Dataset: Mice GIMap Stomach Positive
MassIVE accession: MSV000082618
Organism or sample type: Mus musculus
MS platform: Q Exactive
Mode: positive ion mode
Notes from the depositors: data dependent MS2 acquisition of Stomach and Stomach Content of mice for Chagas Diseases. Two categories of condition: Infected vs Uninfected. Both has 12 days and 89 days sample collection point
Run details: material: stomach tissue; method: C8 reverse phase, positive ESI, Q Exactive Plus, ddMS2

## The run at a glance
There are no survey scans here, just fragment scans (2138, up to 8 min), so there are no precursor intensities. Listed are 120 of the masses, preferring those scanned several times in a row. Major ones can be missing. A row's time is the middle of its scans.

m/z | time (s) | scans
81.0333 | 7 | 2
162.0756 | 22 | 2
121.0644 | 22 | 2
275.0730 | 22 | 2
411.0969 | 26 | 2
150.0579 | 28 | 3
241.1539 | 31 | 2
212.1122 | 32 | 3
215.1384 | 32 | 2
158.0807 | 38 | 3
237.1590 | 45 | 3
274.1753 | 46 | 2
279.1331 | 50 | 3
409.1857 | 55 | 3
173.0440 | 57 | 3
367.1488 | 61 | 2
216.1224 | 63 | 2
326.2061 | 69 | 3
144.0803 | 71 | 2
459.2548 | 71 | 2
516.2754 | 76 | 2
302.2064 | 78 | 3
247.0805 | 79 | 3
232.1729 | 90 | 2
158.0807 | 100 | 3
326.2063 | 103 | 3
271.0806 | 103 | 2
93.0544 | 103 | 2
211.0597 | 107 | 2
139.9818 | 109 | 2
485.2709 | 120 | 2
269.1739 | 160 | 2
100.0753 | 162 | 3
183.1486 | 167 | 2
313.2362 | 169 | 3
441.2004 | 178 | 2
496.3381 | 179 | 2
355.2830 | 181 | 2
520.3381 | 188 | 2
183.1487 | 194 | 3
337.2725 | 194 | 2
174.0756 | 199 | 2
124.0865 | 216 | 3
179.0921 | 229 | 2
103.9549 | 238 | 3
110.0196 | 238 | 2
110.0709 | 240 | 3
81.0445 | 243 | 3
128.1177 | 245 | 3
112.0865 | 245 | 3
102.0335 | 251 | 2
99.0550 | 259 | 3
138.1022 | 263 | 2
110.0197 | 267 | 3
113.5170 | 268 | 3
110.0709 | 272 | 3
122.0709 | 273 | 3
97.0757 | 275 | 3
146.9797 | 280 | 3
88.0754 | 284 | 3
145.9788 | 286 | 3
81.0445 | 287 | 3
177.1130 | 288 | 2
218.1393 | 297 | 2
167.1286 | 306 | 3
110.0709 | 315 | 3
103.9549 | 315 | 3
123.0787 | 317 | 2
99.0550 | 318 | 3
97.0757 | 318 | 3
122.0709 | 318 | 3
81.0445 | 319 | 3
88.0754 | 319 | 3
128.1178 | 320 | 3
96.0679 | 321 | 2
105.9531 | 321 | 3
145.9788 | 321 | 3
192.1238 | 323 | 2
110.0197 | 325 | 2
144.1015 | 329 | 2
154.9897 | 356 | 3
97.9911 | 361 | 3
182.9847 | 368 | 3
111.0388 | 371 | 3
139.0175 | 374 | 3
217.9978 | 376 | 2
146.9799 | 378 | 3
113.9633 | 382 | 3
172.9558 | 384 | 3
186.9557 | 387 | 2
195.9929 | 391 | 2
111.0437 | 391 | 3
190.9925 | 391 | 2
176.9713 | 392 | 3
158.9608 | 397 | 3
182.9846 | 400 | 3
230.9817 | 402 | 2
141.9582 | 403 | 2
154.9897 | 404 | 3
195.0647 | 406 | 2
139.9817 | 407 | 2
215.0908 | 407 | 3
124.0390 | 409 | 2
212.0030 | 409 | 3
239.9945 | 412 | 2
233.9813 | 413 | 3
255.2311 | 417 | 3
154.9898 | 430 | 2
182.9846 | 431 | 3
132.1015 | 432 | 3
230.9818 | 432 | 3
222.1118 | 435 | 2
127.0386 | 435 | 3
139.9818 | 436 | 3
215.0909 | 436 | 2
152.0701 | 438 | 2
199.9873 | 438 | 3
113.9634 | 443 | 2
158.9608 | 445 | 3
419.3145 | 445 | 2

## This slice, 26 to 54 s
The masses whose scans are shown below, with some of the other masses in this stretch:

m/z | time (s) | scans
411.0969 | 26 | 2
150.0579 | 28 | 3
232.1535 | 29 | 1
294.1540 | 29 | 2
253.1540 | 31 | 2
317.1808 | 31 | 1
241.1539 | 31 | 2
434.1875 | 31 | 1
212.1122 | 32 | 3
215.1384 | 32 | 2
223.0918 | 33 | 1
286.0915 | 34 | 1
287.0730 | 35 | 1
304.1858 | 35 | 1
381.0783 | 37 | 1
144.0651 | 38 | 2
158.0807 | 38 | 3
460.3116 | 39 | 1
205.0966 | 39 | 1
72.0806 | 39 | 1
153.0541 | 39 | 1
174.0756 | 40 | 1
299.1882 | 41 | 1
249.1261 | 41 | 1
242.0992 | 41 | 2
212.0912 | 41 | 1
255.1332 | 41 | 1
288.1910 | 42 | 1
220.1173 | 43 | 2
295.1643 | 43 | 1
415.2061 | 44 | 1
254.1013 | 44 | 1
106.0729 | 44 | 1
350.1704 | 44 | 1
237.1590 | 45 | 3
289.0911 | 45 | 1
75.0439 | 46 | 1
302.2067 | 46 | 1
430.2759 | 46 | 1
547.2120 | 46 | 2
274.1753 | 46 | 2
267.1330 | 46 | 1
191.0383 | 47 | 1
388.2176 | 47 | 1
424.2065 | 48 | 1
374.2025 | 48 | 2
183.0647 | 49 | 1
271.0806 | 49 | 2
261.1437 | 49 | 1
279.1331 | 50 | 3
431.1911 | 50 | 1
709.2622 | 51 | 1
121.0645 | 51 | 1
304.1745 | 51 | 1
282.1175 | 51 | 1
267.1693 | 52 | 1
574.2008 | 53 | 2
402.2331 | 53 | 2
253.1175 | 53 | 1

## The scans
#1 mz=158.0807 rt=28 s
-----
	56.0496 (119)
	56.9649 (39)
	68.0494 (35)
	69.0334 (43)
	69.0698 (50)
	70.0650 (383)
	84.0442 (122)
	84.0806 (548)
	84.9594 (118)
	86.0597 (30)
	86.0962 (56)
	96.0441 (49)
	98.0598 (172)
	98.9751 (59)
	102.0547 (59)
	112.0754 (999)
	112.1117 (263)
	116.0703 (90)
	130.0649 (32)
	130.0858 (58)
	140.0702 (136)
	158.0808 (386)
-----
Likely formula C7H11NO3 ([M+H]+, ion C7H12NO3+). Estimated probability 0.71.
Annotated peaks: 158.0808 = C7H12NO3+ precursor | 140.0702 = C7H10NO2+ (loss of H2O) | 130.0858 = C6H12NO2+ (loss of CO) | 116.0703 = C5H10NO2+ (loss of C2H2O) | 112.0754 = C6H10NO+ (loss of CH2O2) | 102.0547 = C4H8NO2+ (loss of C3H4O) | 98.0598 = C5H8NO+ (loss of C2H4O2) | 96.0441 = C5H6NO+ (loss of C2H6O2) | 86.0962 = C5H12N+ (loss of C2O3) | 84.0806 = C5H10N+ (loss of C2H2O3) | 84.0442 = C4H6NO+ (loss of C3H6O2) | 70.0650 = C4H8N+ (loss of C3H4O3) | 69.0698 = C5H9+ (loss of C2H3NO3) | 69.0334 = C4H5O+ (loss of C3H7NO2) | 56.0496 = C3H6N+

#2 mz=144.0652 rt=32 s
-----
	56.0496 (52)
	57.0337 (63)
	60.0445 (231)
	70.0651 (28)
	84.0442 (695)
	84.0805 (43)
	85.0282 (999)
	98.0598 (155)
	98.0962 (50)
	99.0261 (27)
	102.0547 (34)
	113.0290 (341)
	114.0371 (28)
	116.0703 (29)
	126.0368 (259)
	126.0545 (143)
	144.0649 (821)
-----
The ion is C6H10NO3+. Estimated probability 1.00.
Annotated peaks: 144.0649 = C6H10NO3+ precursor | 126.0545 = C6H8NO2+ (loss of H2O) | 98.0598 = C5H8NO+ (loss of CH2O2) | 85.0282 = C4H5O2+ (loss of C2H5NO) | 84.0442 = C4H6NO+ (loss of C2H4O2) | 60.0445 = C2H6NO+ (loss of C4H4O2) | 57.0337 = C3H5O+ (loss of C3H5NO2) | 56.0496 = C3H6N+ (loss of C3H4O3)

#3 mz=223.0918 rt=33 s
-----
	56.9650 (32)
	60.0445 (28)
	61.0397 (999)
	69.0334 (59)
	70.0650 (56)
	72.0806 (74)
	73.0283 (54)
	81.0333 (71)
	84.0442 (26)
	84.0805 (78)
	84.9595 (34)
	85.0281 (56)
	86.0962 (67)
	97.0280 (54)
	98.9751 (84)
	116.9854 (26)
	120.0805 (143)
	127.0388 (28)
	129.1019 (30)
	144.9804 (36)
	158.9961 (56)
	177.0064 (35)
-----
Likely formula C7H14N2O6 ([M+H]+, ion C7H15N2O6+). Estimated probability 0.93. Likely class: Organooxygen compounds.
Candidates for C7H14N2O6 [M+H]+, with the chance of each: 0.15 NC(=O)NC1OC(CO)C(O)C(O)C1O | 0.03 N=C(N)OC1OC(CO)C(O)C(O)C1O (in silico) | 0.82 not listed
Annotated peaks: 97.0280 = C5H5O2+ | 86.0962 = C5H12N+ | 85.0281 = C4H5O2+ | 84.0805 = C5H10N+ | 81.0333 = C5H5O+ | 73.0283 = C3H5O2+ | 72.0806 = C4H10N+ | 70.0650 = C4H8N+ | 69.0334 = C4H5O+

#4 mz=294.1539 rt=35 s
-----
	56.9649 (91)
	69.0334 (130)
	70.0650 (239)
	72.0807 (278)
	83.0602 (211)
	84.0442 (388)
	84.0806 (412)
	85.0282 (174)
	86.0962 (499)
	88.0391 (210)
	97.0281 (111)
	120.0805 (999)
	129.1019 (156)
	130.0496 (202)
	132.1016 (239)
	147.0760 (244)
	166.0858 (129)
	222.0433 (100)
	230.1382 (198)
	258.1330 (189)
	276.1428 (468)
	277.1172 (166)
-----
Likely formula C12H23NO7 ([M+H]+, ion C12H24NO7+). Estimated probability 0.88.
Candidates for C12H23NO7 [M+H]+, with the chance of each: 0.07 CC(C)CC(NC(C=O)C(O)C(O)C(O)CO)C(=O)O | 0.06 CC(C)CC(NCC(=O)C(O)C(O)C(O)CO)C(=O)O | 0.87 not listed
Annotated peaks: 276.1428 = C12H22NO6+ (loss of H2O) | 258.1330 = C12H20NO5+ (loss of 2 H2O) | 230.1382 = C11H20NO4+ (loss of CH2O2 + H2O) | 166.0858 = C9H12NO2+ | 132.1016 = C6H14NO2+ | 130.0496 = C5H8NO3+ | 120.0805 = C8H10N+ | 97.0281 = C5H5O2+ | 88.0391 = C3H6NO2+ | 86.0962 = C5H12N+ | 85.0282 = C4H5O2+ | 84.0806 = C5H10N+ | 84.0442 = C4H6NO+ | 72.0807 = C4H10N+ | 70.0650 = C4H8N+ | 69.0334 = C4H5O+

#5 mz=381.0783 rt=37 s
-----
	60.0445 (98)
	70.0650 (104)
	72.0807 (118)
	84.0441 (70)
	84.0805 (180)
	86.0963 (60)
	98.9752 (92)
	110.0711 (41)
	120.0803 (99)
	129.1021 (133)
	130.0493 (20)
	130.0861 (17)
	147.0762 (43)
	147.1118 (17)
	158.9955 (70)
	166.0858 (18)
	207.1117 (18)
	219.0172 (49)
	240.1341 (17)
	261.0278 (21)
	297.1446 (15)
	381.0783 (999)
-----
Fragments with one fitting formula: 147.0762 C5H11N2O3+, 130.0861 C6H12NO2+, 130.0493 C5H8NO3+, 129.1021 C6H13N2O+, 120.0803 C8H10N+, 110.0711 C5H8N3+, 86.0963 C5H12N+, 84.0805 C5H10N+, 84.0441 C4H6NO+, 72.0807 C4H10N+, 70.0650 C4H8N+, 60.0445 C2H6NO+. Often a marker: 120.0803 (phenylalanine immonium), 110.0711 (histidine immonium), 86.0963 (leucine or isoleucine immonium); isomers are possible. No confident formula. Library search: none.

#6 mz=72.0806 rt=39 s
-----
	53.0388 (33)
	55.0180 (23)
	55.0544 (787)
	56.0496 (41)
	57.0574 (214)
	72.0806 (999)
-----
The ion is C4H10N+. May be an in-source fragment. Estimated probability 1.00.
Annotated peaks: 72.0806 = C4H10N+ precursor | 56.0496 = C3H6N+ (loss of CH4) | 55.0544 = C4H7+ (loss of NH3)

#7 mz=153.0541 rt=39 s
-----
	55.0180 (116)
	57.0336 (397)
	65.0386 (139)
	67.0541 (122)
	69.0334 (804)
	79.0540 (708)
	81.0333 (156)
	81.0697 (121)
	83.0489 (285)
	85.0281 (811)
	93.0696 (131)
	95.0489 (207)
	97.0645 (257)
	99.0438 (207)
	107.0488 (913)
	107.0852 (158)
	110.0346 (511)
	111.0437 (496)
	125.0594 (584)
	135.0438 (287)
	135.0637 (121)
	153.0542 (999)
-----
The ion is C8H9O3+. Estimated probability 1.00.
Annotated peaks: 153.0542 = C8H9O3+ precursor | 135.0438 = C8H7O2+ (loss of H2O) | 125.0594 = C7H9O2+ (loss of CO) | 111.0437 = C6H7O2+ (loss of C2H2O) | 107.0488 = C7H7O+ (loss of CH2O2) | 99.0438 = C5H7O2+ (loss of C3H2O) | 97.0645 = C6H9O+ (loss of C2O2) | 95.0489 = C6H7O+ (loss of C2H2O2) | 85.0281 = C4H5O2+ (loss of C4H4O) | 83.0489 = C5H7O+ (loss of C3H2O2) | 81.0697 = C6H9+ (loss of C2O3) | 81.0333 = C5H5O+ (loss of C3H4O2) | 79.0540 = C6H7+ (loss of C2H2O3) | 69.0334 = C4H5O+ (loss of C4H4O2) | 67.0541 = C5H7+ (loss of C3H2O3) | 65.0386 = C5H5+ (loss of C3H4O3) | 57.0336 = C3H5O+ (loss of C5H4O2) | 55.0180 = C3H3O+ (loss of C5H6O2)

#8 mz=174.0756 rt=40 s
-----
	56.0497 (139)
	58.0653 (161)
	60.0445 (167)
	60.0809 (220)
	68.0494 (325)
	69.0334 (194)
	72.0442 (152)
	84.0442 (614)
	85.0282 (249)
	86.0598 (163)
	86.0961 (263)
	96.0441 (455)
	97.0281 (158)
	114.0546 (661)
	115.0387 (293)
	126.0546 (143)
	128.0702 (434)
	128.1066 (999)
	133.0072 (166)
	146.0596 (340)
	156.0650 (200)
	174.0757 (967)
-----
The ion is C7H12NO4+. Estimated probability 1.00.
Annotated peaks: 174.0757 = C7H12NO4+ precursor | 156.0650 = C7H10NO3+ (loss of H2O) | 128.0702 = C6H10NO2+ (loss of CH2O2) | 126.0546 = C6H8NO2+ (loss of CH4O2) | 115.0387 = C5H7O3+ (loss of C2H5NO) | 114.0546 = C5H8NO2+ (loss of C2H4O2) | 97.0281 = C5H5O2+ (loss of C2H7NO2) | 96.0441 = C5H6NO+ (loss of C2H6O3) | 86.0961 = C5H12N+ (loss of C2O4) | 86.0598 = C4H8NO+ (loss of C3H4O3) | 85.0282 = C4H5O2+ (loss of C3H7NO2) | 84.0442 = C4H6NO+ (loss of C3H6O3) | 72.0442 = C3H6NO+ | 69.0334 = C4H5O+ | 68.0494 = C4H6N+ | 60.0809 = C3H10N+ | 60.0445 = C2H6NO+ | 58.0653 = C3H8N+ | 56.0497 = C3H6N+

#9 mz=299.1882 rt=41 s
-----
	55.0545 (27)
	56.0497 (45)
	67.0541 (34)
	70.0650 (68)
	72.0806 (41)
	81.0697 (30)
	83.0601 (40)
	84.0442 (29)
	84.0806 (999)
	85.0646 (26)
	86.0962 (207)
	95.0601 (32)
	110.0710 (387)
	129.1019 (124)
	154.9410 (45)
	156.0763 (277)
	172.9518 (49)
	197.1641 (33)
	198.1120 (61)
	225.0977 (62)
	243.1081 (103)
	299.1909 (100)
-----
Fragments with one fitting formula: 129.1019 C6H13N2O+, 110.0710 C5H8N3+, 86.0962 C5H12N+, 84.0806 C5H10N+, 70.0650 C4H8N+. Often a marker: 110.0710 (histidine immonium), 86.0962 (leucine or isoleucine immonium), 84.0806 (lysine or pipecolate immonium); isomers are possible. No confident formula. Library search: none.

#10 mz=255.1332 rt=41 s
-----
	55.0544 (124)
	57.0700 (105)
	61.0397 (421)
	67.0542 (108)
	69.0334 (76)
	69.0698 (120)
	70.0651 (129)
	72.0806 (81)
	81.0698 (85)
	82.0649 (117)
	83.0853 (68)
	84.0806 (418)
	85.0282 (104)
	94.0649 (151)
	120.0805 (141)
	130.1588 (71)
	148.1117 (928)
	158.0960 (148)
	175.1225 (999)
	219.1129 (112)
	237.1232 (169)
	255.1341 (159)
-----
[M+H]+ of C12H18N2O4; best candidate, uncertain: pyrraline, NC(CCCCn1c(C=O)ccc1CO)C(=O)O. Estimated probability 0.66. Likely class: Carboxylic acids and derivatives.
Candidates for C12H18N2O4 [M+H]+, with the chance of each: 0.66 pyrraline, NC(CCCCn1c(C=O)ccc1CO)C(=O)O | 0.04 NC(CCCCc1cc(CO)[nH]c1C=O)C(=O)O | 0.30 not listed
Annotated peaks: 255.1341 = C12H19N2O4+ precursor | 237.1232 = C12H17N2O3+ (loss of H2O) | 219.1129 = C12H15N2O2+ (loss of 2 H2O) | 175.1225 = C11H15N2+ (loss of CH4O4) | 158.0960 = C11H12N+ | 148.1117 = C10H14N+ | 120.0805 = C8H10N+ | 94.0649 = C6H8N+ | 85.0282 = C4H5O2+ | 84.0806 = C5H10N+ | 83.0853 = C6H11+ | 82.0649 = C5H8N+ | 81.0698 = C6H9+ | 72.0806 = C4H10N+ | 70.0651 = C4H8N+ | 69.0698 = C5H9+ | 69.0334 = C4H5O+ | 67.0542 = C5H7+ | 57.0700 = C4H9+ | 55.0544 = C4H7+

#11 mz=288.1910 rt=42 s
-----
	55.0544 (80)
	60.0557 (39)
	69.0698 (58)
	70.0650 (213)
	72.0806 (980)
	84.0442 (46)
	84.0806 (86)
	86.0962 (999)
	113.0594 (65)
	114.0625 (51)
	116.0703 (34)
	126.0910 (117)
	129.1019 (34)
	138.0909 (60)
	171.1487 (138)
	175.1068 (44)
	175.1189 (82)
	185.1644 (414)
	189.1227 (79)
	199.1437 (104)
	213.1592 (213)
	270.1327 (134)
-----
[M+H]+ of C13H25N3O4; a weak lead is Ile-Val-Gly, CCC(C)C(N)C(=O)NC(C(=O)NCC(=O)O)C(C)C or something close to it. Estimated probability 0.51.
Candidates for C13H25N3O4 [M+H]+, with the chance of each: 0.43 Ile-Val-Gly, CCC(C)C(N)C(=O)NC(C(=O)NCC(=O)O)C(C)C | 0.04 Val-Ile-Gly, CCC(C)C(NC(=O)C(N)C(C)C)C(=O)NCC(=O)O | 0.53 not listed
Annotated peaks: 213.1592 = C11H21N2O2+ (loss of C2H5NO2) | 199.1437 = C10H19N2O2+ (loss of C3H7NO2) | 189.1227 = C8H17N2O3+ (loss of C5H9NO) | 185.1644 = C10H21N2O+ | 175.1068 = C7H15N2O3+ | 171.1487 = C9H19N2O+ | 138.0909 = C8H12NO+ | 126.0910 = C7H12NO+ | 113.0594 = C6H9O2+ | 86.0962 = C5H12N+ | 84.0806 = C5H10N+ | 84.0442 = C4H6NO+ | 72.0806 = C4H10N+ | 70.0650 = C4H8N+ | 69.0698 = C5H9+ | 55.0544 = C4H7+

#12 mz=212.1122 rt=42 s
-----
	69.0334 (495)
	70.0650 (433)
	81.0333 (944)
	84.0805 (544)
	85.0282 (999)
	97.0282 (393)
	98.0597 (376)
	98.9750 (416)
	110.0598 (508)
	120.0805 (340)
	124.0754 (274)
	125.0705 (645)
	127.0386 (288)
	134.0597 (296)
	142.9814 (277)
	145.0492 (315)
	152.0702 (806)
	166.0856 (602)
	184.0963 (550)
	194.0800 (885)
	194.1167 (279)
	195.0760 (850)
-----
Ion formula probably C7H18NO6+. This scan alone may not settle the call.

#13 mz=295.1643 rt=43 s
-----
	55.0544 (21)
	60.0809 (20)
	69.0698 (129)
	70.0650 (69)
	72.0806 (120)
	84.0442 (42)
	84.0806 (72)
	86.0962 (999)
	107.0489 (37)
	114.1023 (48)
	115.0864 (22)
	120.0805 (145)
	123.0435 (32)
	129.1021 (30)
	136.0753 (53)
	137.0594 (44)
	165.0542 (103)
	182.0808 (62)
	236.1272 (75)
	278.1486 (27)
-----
Likely formula C15H22N2O4 ([M+H]+, ion C15H23N2O4+). Estimated probability 0.94.
Candidates for C15H22N2O4 [M+H]+, with the chance of each: 0.27 Ile-Tyr, CCC(C)C(N)C(=O)NC(Cc1ccc(O)cc1)C(=O)O | 0.11 H-Leu-Tyr-OH, CC(C)CC(N)C(=O)NC(Cc1ccc(O)cc1)C(=O)O | 0.62 not listed
Annotated peaks: 236.1272 = C13H18NO3+ (loss of C2H5NO) | 182.0808 = C9H12NO3+ | 165.0542 = C9H9O3+ | 137.0594 = C8H9O2+ | 136.0753 = C8H10NO+ | 120.0805 = C8H10N+ | 86.0962 = C5H12N+ | 84.0806 = C5H10N+ | 84.0442 = C4H6NO+ | 72.0806 = C4H10N+ | 70.0650 = C4H8N+ | 69.0698 = C5H9+

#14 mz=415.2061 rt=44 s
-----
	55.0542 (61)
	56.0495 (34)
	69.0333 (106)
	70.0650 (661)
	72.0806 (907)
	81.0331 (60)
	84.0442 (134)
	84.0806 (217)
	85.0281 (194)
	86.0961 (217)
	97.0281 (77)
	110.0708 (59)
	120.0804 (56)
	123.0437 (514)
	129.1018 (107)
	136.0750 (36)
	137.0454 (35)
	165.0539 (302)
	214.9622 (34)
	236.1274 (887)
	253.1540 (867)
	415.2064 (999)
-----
Likely formula C19H30N2O8 ([M+H]+, ion C19H31N2O8+). Estimated probability 0.76.
Candidates for C19H30N2O8 [M+H]+, with the chance of each: 0.06 NCCCCNC(=O)CCc1ccc(O)c(OC2OC(CO)C(O)C(O)C2O)c1 (in silico) | 0.04 NCCCCNC(=O)CCc1ccc(OC2OC(CO)C(O)C(O)C2O)cc1O (in silico) | 0.90 not listed
Annotated peaks: 415.2064 = C19H31N2O8+ precursor | 253.1540 = C13H21N2O3+ | 236.1274 = C13H18NO3+ | 165.0539 = C9H9O3+ | 129.1018 = C6H13N2O+ | 123.0437 = C7H7O2+ | 120.0804 = C8H10N+ | 97.0281 = C5H5O2+ | 86.0961 = C5H12N+ | 85.0281 = C4H5O2+ | 84.0806 = C5H10N+ | 84.0442 = C4H6NO+ | 81.0331 = C5H5O+ | 72.0806 = C4H10N+ | 70.0650 = C4H8N+ | 69.0333 = C4H5O+ | 55.0542 = C4H7+

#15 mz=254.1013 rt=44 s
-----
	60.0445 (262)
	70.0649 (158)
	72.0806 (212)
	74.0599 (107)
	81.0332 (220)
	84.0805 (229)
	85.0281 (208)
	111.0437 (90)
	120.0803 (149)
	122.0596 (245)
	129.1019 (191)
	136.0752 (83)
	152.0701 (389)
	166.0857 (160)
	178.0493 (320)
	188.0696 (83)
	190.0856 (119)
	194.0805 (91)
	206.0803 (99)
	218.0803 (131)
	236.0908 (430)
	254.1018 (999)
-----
The ion is C12H16NO5+. Estimated probability 0.99.
Candidates for C12H17NO6 [M+H-H2O]+, with the chance of each: 0.09 2-(4-hydroxyanilino)-6-(hydroxymethyl)oxane-3,4,5-triol, OCC1OC(Nc2ccc(O)cc2)C(O)C(O)C1O | 0.08 P-aminophenyl-alpha-galactopyranoside, Nc1ccc(OC2OC(CO)C(O)C(O)C2O)cc1 | 0.83 not listed
Annotated peaks: 254.1018 = C12H16NO5+ precursor | 236.0908 = C12H14NO4+ (loss of H2O) | 218.0803 = C12H12NO3+ (loss of 2 H2O) | 206.0803 = C11H12NO3+ (loss of CH4O2) | 194.0805 = C10H12NO3+ (loss of C2H4O2) | 190.0856 = C11H12NO2+ (loss of CH2O2 + H2O) | 188.0696 = C11H10NO2+ | 178.0493 = C9H8NO3+ (loss of C3H8O2) | 166.0857 = C9H12NO2+ (loss of C3H4O3) | 152.0701 = C8H10NO2+ | 136.0752 = C8H10NO+ | 122.0596 = C7H8NO+ | 120.0803 = C8H10N+ | 111.0437 = C6H7O2+ | 85.0281 = C4H5O2+ | 84.0805 = C5H10N+ | 81.0332 = C5H5O+ | 74.0599 = C3H8NO+ | 72.0806 = C4H10N+ | 70.0649 = C4H8N+ | 60.0445 = C2H6NO+

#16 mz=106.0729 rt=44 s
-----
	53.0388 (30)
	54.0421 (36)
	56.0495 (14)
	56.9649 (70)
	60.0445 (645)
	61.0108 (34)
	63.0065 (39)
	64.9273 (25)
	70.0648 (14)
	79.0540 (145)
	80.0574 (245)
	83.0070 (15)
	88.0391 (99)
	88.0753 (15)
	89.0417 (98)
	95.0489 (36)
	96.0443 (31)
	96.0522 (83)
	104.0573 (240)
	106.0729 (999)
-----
The ion is C8H9+. The selected precursor is its M+1 isotope peak.

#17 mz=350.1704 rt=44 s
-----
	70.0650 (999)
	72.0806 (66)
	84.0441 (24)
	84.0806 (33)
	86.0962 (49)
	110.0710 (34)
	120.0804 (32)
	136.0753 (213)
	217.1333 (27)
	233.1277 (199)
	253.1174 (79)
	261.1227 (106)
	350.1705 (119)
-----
[M+H]+ of C17H23N3O5; a weak lead is Pro-Tyr-Ala, CC(NC(=O)C(Cc1ccc(O)cc1)NC(=O)C1CCCN1)C(=O)O or something close to it. Estimated probability 0.68.
Annotated peaks: 350.1705 = C17H24N3O5+ precursor | 261.1227 = C14H17N2O3+ (loss of C3H7NO2) | 253.1174 = C12H17N2O4+ (loss of C5H7NO) | 233.1277 = C13H17N2O2+ | 136.0753 = C8H10NO+ | 86.0962 = C5H12N+ | 72.0806 = C4H10N+ | 70.0650 = C4H8N+

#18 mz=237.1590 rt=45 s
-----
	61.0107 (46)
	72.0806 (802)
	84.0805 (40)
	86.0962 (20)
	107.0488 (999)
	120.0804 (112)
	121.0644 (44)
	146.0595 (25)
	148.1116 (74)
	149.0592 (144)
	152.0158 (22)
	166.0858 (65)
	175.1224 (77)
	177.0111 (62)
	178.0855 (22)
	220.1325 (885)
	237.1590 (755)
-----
Likely N-(4-aminobutyl)-3-(4-hydroxyphenyl)propanimidic acid, NCCCCNC(=O)CCc1ccc(O)cc1 (C13H20N2O2, [M+H]+). Estimated probability 0.73.
Candidates for C13H20N2O2 [M+H]+, with the chance of each: 0.73 N-(4-aminobutyl)-3-(4-hydroxyphenyl)propanimidic acid, NCCCCNC(=O)CCc1ccc(O)cc1 | 0.27 not listed
Annotated peaks: 237.1590 = C13H21N2O2+ precursor | 220.1325 = C13H18NO2+ (loss of NH3) | 175.1224 = C11H15N2+ (loss of C2H6O2) | 166.0858 = C9H12NO2+ from *NC(=O)CCc1ccc(O)cc1 | 149.0592 = C9H9O2+ from *C(=O)CCc1ccc(O)cc1 | 148.1116 = C10H14N+ (loss of C3H7NO2) | 121.0644 = C8H9O+ from *CCc1ccc(O)cc1 | 120.0804 = C8H10N+ | 107.0488 = C7H7O+ hydroxybenzyl | 84.0805 = C5H10N+ | 72.0806 = C4H10N+ from *CCCCN

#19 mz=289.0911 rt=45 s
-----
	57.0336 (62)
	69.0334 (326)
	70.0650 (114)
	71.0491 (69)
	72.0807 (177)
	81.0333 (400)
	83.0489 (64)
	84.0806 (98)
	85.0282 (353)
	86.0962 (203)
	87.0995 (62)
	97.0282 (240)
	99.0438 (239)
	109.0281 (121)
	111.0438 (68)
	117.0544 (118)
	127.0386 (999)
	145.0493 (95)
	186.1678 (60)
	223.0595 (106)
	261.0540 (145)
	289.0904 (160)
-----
Precursor loses C6H10O5 to 127.0386, C6H12O6 to 109.0281. Fragments with one fitting formula: 145.0493 C6H9O4+, 127.0386 C6H7O3+, 117.0544 C5H9O3+, 111.0438 C6H7O2+, 109.0281 C6H5O2+, 99.0438 C5H7O2+, 97.0282 C5H5O2+, 86.0962 C5H12N+, 85.0282 C4H5O2+, 84.0806 C5H10N+, 83.0489 C5H7O+, 81.0333 C5H5O+, 72.0807 C4H10N+, 71.0491 C4H7O+, 70.0650 C4H8N+, 69.0334 C4H5O+, 57.0336 C3H5O+. Often a marker: 86.0962 (leucine or isoleucine immonium); isomers are possible. No confident formula. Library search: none.

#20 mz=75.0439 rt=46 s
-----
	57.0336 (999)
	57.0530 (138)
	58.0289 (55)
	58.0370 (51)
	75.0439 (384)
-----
Likely formula C3H6O2 ([M+H]+, ion C3H7O2+). Estimated probability 0.98.
Candidates, with the chance of each: 0.21 propionate, CCC(=O)O as [M+H]+ | 0.13 Reuterin, O=CCCO as [M+H]+ | 0.11 Hydroxyacetone, CC(=O)CO as [M+H]+ | 0.05 Glycerol, OCC(O)CO as [M+H-H2O]+ | 0.50 not listed
Annotated peaks: 75.0439 = C3H7O2+ precursor | 57.0336 = C3H5O+ (loss of H2O)

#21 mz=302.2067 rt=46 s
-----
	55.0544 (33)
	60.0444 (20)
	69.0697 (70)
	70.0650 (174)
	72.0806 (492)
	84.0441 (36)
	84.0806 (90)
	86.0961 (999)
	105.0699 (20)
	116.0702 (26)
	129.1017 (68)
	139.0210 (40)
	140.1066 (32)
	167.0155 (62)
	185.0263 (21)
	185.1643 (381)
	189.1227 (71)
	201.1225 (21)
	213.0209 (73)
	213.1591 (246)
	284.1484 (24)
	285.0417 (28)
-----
[M+H]+ of C14H27N3O4; a weak lead is Ile-Val-Ala, CCC(C)C(N)C(=O)NC(C(=O)NC(C)C(=O)O)C(C)C or something close to it. Estimated probability 0.51.
Candidates for C14H27N3O4 [M+H]+, with the chance of each: 0.24 Ile-Val-Ala, CCC(C)C(N)C(=O)NC(C(=O)NC(C)C(=O)O)C(C)C | 0.04 Val-Ile-Ala, CCC(C)C(NC(=O)C(N)C(C)C)C(=O)NC(C)C(=O)O | 0.03 Leu-Val-Ala, CC(C)CC(N)C(=O)NC(C(=O)NC(C)C(=O)O)C(C)C | 0.69 not listed
Annotated peaks: 213.1591 = C11H21N2O2+ (loss of C3H7NO2) | 189.1227 = C8H17N2O3+ | 185.1643 = C10H21N2O+ | 129.1017 = C6H13N2O+ | 86.0961 = C5H12N+ | 84.0806 = C5H10N+ | 72.0806 = C4H10N+ | 70.0650 = C4H8N+ | 69.0697 = C5H9+

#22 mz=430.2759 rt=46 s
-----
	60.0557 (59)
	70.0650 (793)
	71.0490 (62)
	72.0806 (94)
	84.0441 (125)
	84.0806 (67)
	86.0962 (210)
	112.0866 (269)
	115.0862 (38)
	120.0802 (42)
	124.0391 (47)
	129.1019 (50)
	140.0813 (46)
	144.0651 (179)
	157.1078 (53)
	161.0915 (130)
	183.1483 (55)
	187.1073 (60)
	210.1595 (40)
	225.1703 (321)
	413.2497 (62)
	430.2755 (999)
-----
Likely formula C18H35N7O5 ([M+H]+, ion C18H36N7O5+). Estimated probability 0.97.
Annotated peaks: 430.2755 = C18H36N7O5+ precursor | 413.2497 = C18H33N6O5+ (loss of NH3) | 225.1703 = C11H21N4O+ | 210.1595 = C11H20N3O+ | 187.1073 = C8H15N2O3+ | 183.1483 = C10H19N2O+ | 161.0915 = C6H13N2O3+ | 157.1078 = C6H13N4O+ | 144.0651 = C6H10NO3+ | 140.0813 = C6H10N3O+ | 129.1019 = C6H13N2O+ | 124.0391 = C6H6NO2+ | 120.0802 = C8H10N+ | 115.0862 = C5H11N2O+ | 112.0866 = C5H10N3+ | 86.0962 = C5H12N+ | 84.0806 = C5H10N+ | 84.0441 = C4H6NO+ | 72.0806 = C4H10N+ | 71.0490 = C4H7O+ | 70.0650 = C4H8N+

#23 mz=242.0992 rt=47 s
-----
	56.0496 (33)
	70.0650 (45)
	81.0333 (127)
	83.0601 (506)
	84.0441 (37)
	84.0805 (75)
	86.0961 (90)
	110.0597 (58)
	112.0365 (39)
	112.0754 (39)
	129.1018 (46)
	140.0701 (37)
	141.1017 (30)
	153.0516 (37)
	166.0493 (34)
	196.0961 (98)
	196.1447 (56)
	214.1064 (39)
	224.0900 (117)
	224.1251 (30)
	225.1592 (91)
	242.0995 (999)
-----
The ion is C9H17NNaO5+. This scan alone may not settle the call.

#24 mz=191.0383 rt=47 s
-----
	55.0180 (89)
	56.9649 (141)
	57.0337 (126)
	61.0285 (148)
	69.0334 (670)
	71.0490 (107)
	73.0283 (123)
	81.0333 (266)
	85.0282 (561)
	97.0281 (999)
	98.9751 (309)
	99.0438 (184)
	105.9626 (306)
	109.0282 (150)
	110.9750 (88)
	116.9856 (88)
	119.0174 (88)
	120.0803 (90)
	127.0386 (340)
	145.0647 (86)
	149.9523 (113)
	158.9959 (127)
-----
Fragments with one fitting formula: 127.0386 C6H7O3+, 99.0438 C5H7O2+, 97.0281 C5H5O2+, 85.0282 C4H5O2+, 81.0333 C5H5O+, 73.0283 C3H5O2+, 71.0490 C4H7O+, 69.0334 C4H5O+, 61.0285 C2H5O2+, 57.0337 C3H5O+, 55.0180 C3H3O+. No confident formula. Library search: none.

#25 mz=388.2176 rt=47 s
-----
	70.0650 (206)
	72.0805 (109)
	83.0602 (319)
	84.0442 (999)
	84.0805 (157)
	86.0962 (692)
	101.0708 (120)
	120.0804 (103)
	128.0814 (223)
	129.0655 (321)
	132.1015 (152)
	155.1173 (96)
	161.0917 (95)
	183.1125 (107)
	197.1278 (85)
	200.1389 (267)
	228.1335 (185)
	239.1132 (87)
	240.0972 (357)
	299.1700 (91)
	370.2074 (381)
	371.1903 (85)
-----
[M+H]+ of C16H29N5O6; a weak lead is Gln-Gln-Leu, CC(C)CC(NC(=O)C(CCC(N)=O)NC(=O)C(N)CCC(N)=O)C(=O)O or something close to it. Estimated probability 0.51.
Candidates for C16H29N5O6 [M+H]+, with the chance of each: 0.43 Gln-Gln-Leu, CC(C)CC(NC(=O)C(CCC(N)=O)NC(=O)C(N)CCC(N)=O)C(=O)O | 0.10 Gln-Gln-Ile, CCC(C)C(NC(=O)C(CCC(N)=O)NC(=O)C(N)CCC(N)=O)C(=O)O | 0.47 not listed
Annotated peaks: 371.1903 = C16H27N4O6+ (loss of NH3) | 370.2074 = C16H28N5O5+ (loss of H2O) | 299.1700 = C13H23N4O4+ (loss of C3H7NO2) | 240.0972 = C10H14N3O4+ | 239.1132 = C10H15N4O3+ | 228.1335 = C10H18N3O3+ | 200.1389 = C9H18N3O2+ | 197.1278 = C10H17N2O2+ | 183.1125 = C9H15N2O2+ | 161.0917 = C6H13N2O3+ | 155.1173 = C8H15N2O+ | 132.1015 = C6H14NO2+ | 129.0655 = C5H9N2O2+ | 128.0814 = C5H10N3O+ | 120.0804 = C8H10N+ | 101.0708 = C4H9N2O+ | 86.0962 = C5H12N+ | 84.0805 = C5H10N+ | 84.0442 = C4H6NO+ | 83.0602 = C4H7N2+ | 72.0805 = C4H10N+ | 70.0650 = C4H8N+

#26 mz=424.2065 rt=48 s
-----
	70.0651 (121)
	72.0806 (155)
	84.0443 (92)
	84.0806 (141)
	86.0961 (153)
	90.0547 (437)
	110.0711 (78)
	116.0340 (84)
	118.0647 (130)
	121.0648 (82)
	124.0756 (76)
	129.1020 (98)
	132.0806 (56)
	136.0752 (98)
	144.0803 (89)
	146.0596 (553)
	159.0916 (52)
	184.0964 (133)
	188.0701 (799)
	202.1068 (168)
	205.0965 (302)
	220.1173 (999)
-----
Formula candidates: C20H30N3O7+ 0.63. If right, neutral C20H29N3O7, [M+H]+. If C20H30N3O7+: peaks explained: 220.1173 C9H18NO5+, 205.0965 C11H13N2O2+, 202.1068 C9H16NO4+, 188.0701 C11H10NO2+, 184.0964 C9H14NO3+, 159.0916 C10H11N2+, 146.0596 C9H8NO+, 144.0803 C10H10N+, 136.0752 C8H10NO+, 132.0806 C9H10N+, 129.1020 C6H13N2O+, 124.0756 C7H10NO+, 121.0648 C8H9O+, 118.0647 C8H8N+, 116.0340 C4H6NO3+, 110.0711 C5H8N3+, 90.0547 C3H8NO2+, 86.0961 C5H12N+, 84.0806 C5H10N+, 84.0443 C4H6NO+, 72.0806 C4H10N+, 70.0651 C4H8N+. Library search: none.

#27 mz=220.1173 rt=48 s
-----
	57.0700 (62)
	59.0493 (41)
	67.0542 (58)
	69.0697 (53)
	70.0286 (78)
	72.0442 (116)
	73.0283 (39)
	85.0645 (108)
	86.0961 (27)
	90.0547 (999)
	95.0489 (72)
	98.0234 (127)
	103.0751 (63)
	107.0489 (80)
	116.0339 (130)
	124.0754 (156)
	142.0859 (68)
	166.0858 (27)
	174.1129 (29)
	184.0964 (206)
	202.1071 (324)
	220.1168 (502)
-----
C9H17NO5, seen as [M+H]+. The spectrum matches pantothenic acid, CC(C)(CO)C(O)C(=O)NCCC(=O)O (MSI level 2).
Annotated peaks: 220.1168 = C9H18NO5+ precursor | 202.1071 = C9H16NO4+ (loss of H2O) | 184.0964 = C9H14NO3+ (loss of 2 H2O) | 174.1129 = C8H16NO3+ (loss of CH2O2) | 166.0858 = C9H12NO2+ (loss of 3 H2O) | 142.0859 = C7H12NO2+ (loss of C2H6O3) | 124.0754 = C7H10NO+ | 116.0339 = C4H6NO3+ from *C(=O)NCCC(=O)O | 103.0751 = C5H11O2+ from *C(O)C(C)(C)CO | 98.0234 = C4H4NO2+ | 95.0489 = C6H7O+ | 90.0547 = C3H8NO2+ | 86.0961 = C5H12N+ | 85.0645 = C5H9O+ | 73.0283 = C3H5O2+ | 72.0442 = C3H6NO+ | 70.0286 = C3H4NO+ | 69.0697 = C5H9+ | 67.0542 = C5H7+ | 59.0493 = C3H7O+ | 57.0700 = C4H9+

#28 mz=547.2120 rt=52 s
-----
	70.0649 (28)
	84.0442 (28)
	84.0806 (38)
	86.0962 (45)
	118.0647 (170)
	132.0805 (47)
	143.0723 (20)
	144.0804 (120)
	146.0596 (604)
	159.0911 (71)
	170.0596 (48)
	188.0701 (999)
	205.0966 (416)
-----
Ion formula probably C22H32N6NaO9+. Another ion of the same compound would help confirm this. Estimated probability 0.71.
Annotated peaks: 205.0966 = C11H13N2O2+ | 188.0701 = C11H10NO2+ | 170.0596 = C11H8NO+ | 159.0911 = C10H11N2+ | 146.0596 = C9H8NO+ | 144.0804 = C10H10N+ | 132.0805 = C9H10N+ | 118.0647 = C8H8N+ | 86.0962 = C5H12N+

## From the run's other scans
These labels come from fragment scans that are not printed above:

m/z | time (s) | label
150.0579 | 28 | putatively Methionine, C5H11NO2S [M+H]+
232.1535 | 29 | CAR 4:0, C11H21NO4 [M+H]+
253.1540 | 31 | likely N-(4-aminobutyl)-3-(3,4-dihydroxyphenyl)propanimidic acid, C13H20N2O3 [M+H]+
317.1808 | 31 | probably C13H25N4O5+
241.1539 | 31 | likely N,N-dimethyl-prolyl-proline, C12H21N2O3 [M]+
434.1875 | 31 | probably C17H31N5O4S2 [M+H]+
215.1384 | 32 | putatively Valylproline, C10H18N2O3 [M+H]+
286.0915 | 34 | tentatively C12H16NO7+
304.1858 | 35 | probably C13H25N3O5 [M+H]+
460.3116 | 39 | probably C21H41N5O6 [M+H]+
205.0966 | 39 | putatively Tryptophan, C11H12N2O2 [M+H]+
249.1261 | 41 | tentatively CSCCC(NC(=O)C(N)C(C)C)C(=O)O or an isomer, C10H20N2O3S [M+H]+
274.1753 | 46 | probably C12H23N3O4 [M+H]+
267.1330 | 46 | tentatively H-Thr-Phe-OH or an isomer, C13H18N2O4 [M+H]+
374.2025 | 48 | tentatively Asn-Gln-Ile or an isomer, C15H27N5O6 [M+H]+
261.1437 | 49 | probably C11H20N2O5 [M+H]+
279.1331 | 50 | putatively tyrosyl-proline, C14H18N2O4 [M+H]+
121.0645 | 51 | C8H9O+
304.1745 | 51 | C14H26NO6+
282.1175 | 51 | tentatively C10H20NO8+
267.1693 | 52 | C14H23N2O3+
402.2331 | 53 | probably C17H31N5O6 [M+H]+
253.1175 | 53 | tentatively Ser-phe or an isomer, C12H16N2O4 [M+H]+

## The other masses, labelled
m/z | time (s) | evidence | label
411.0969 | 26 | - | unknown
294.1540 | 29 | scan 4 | probably C12H23NO7 [M+H]+
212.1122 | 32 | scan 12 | tentatively C7H18NO6+
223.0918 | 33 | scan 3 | probably C7H14N2O6 [M+H]+
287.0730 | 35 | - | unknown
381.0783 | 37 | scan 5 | unknown
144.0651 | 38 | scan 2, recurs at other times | C6H10NO3+ (perhaps background, or a peak's tail)
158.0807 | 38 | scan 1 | probably C7H11NO3 [M+H]+
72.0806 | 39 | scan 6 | C4H10N+
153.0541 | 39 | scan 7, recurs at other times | C8H9O3+ (perhaps background, or a peak's tail)
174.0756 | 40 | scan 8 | C7H12NO4+
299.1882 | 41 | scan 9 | unknown
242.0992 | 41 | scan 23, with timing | probably [M+Na]+ of the molecule that gives 220.1173 (putatively pantothenic acid)
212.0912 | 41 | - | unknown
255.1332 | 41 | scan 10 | tentatively pyrraline, C12H18N2O4 [M+H]+
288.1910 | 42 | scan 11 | tentatively Ile-Val-Gly or an isomer, C13H25N3O4 [M+H]+
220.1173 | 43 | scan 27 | putatively pantothenic acid, C9H17NO5 [M+H]+
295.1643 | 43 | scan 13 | probably C15H22N2O4 [M+H]+
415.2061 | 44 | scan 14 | probably C19H30N2O8 [M+H]+
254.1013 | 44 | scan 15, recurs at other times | C12H16NO5+ (perhaps background, or a peak's tail)
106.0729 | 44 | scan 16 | perhaps an isotope peak of C8H9+
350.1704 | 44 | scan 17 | tentatively Pro-Tyr-Ala or an isomer, C17H23N3O5 [M+H]+
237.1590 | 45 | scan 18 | likely N-(4-aminobutyl)-3-(4-hydroxyphenyl)propanimidic acid, C13H20N2O2 [M+H]+
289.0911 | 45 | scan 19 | unknown
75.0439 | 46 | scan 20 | probably C3H6O2 [M+H]+
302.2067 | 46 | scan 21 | tentatively Ile-Val-Ala or an isomer, C14H27N3O4 [M+H]+
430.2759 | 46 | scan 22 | probably C18H35N7O5 [M+H]+
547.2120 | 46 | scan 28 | tentatively C22H32N6NaO9+
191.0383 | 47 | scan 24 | unknown
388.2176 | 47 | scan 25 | tentatively Gln-Gln-Leu or an isomer, C16H29N5O6 [M+H]+
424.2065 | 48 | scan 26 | unknown
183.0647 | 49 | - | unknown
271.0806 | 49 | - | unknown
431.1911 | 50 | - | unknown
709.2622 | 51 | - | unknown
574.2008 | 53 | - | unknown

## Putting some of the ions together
- At 43 s, 2 masses probably come from one molecule, putatively pantothenic acid (C9H17NO5): 220.1173 [M+H]+ and 242.0992 [M+Na]+.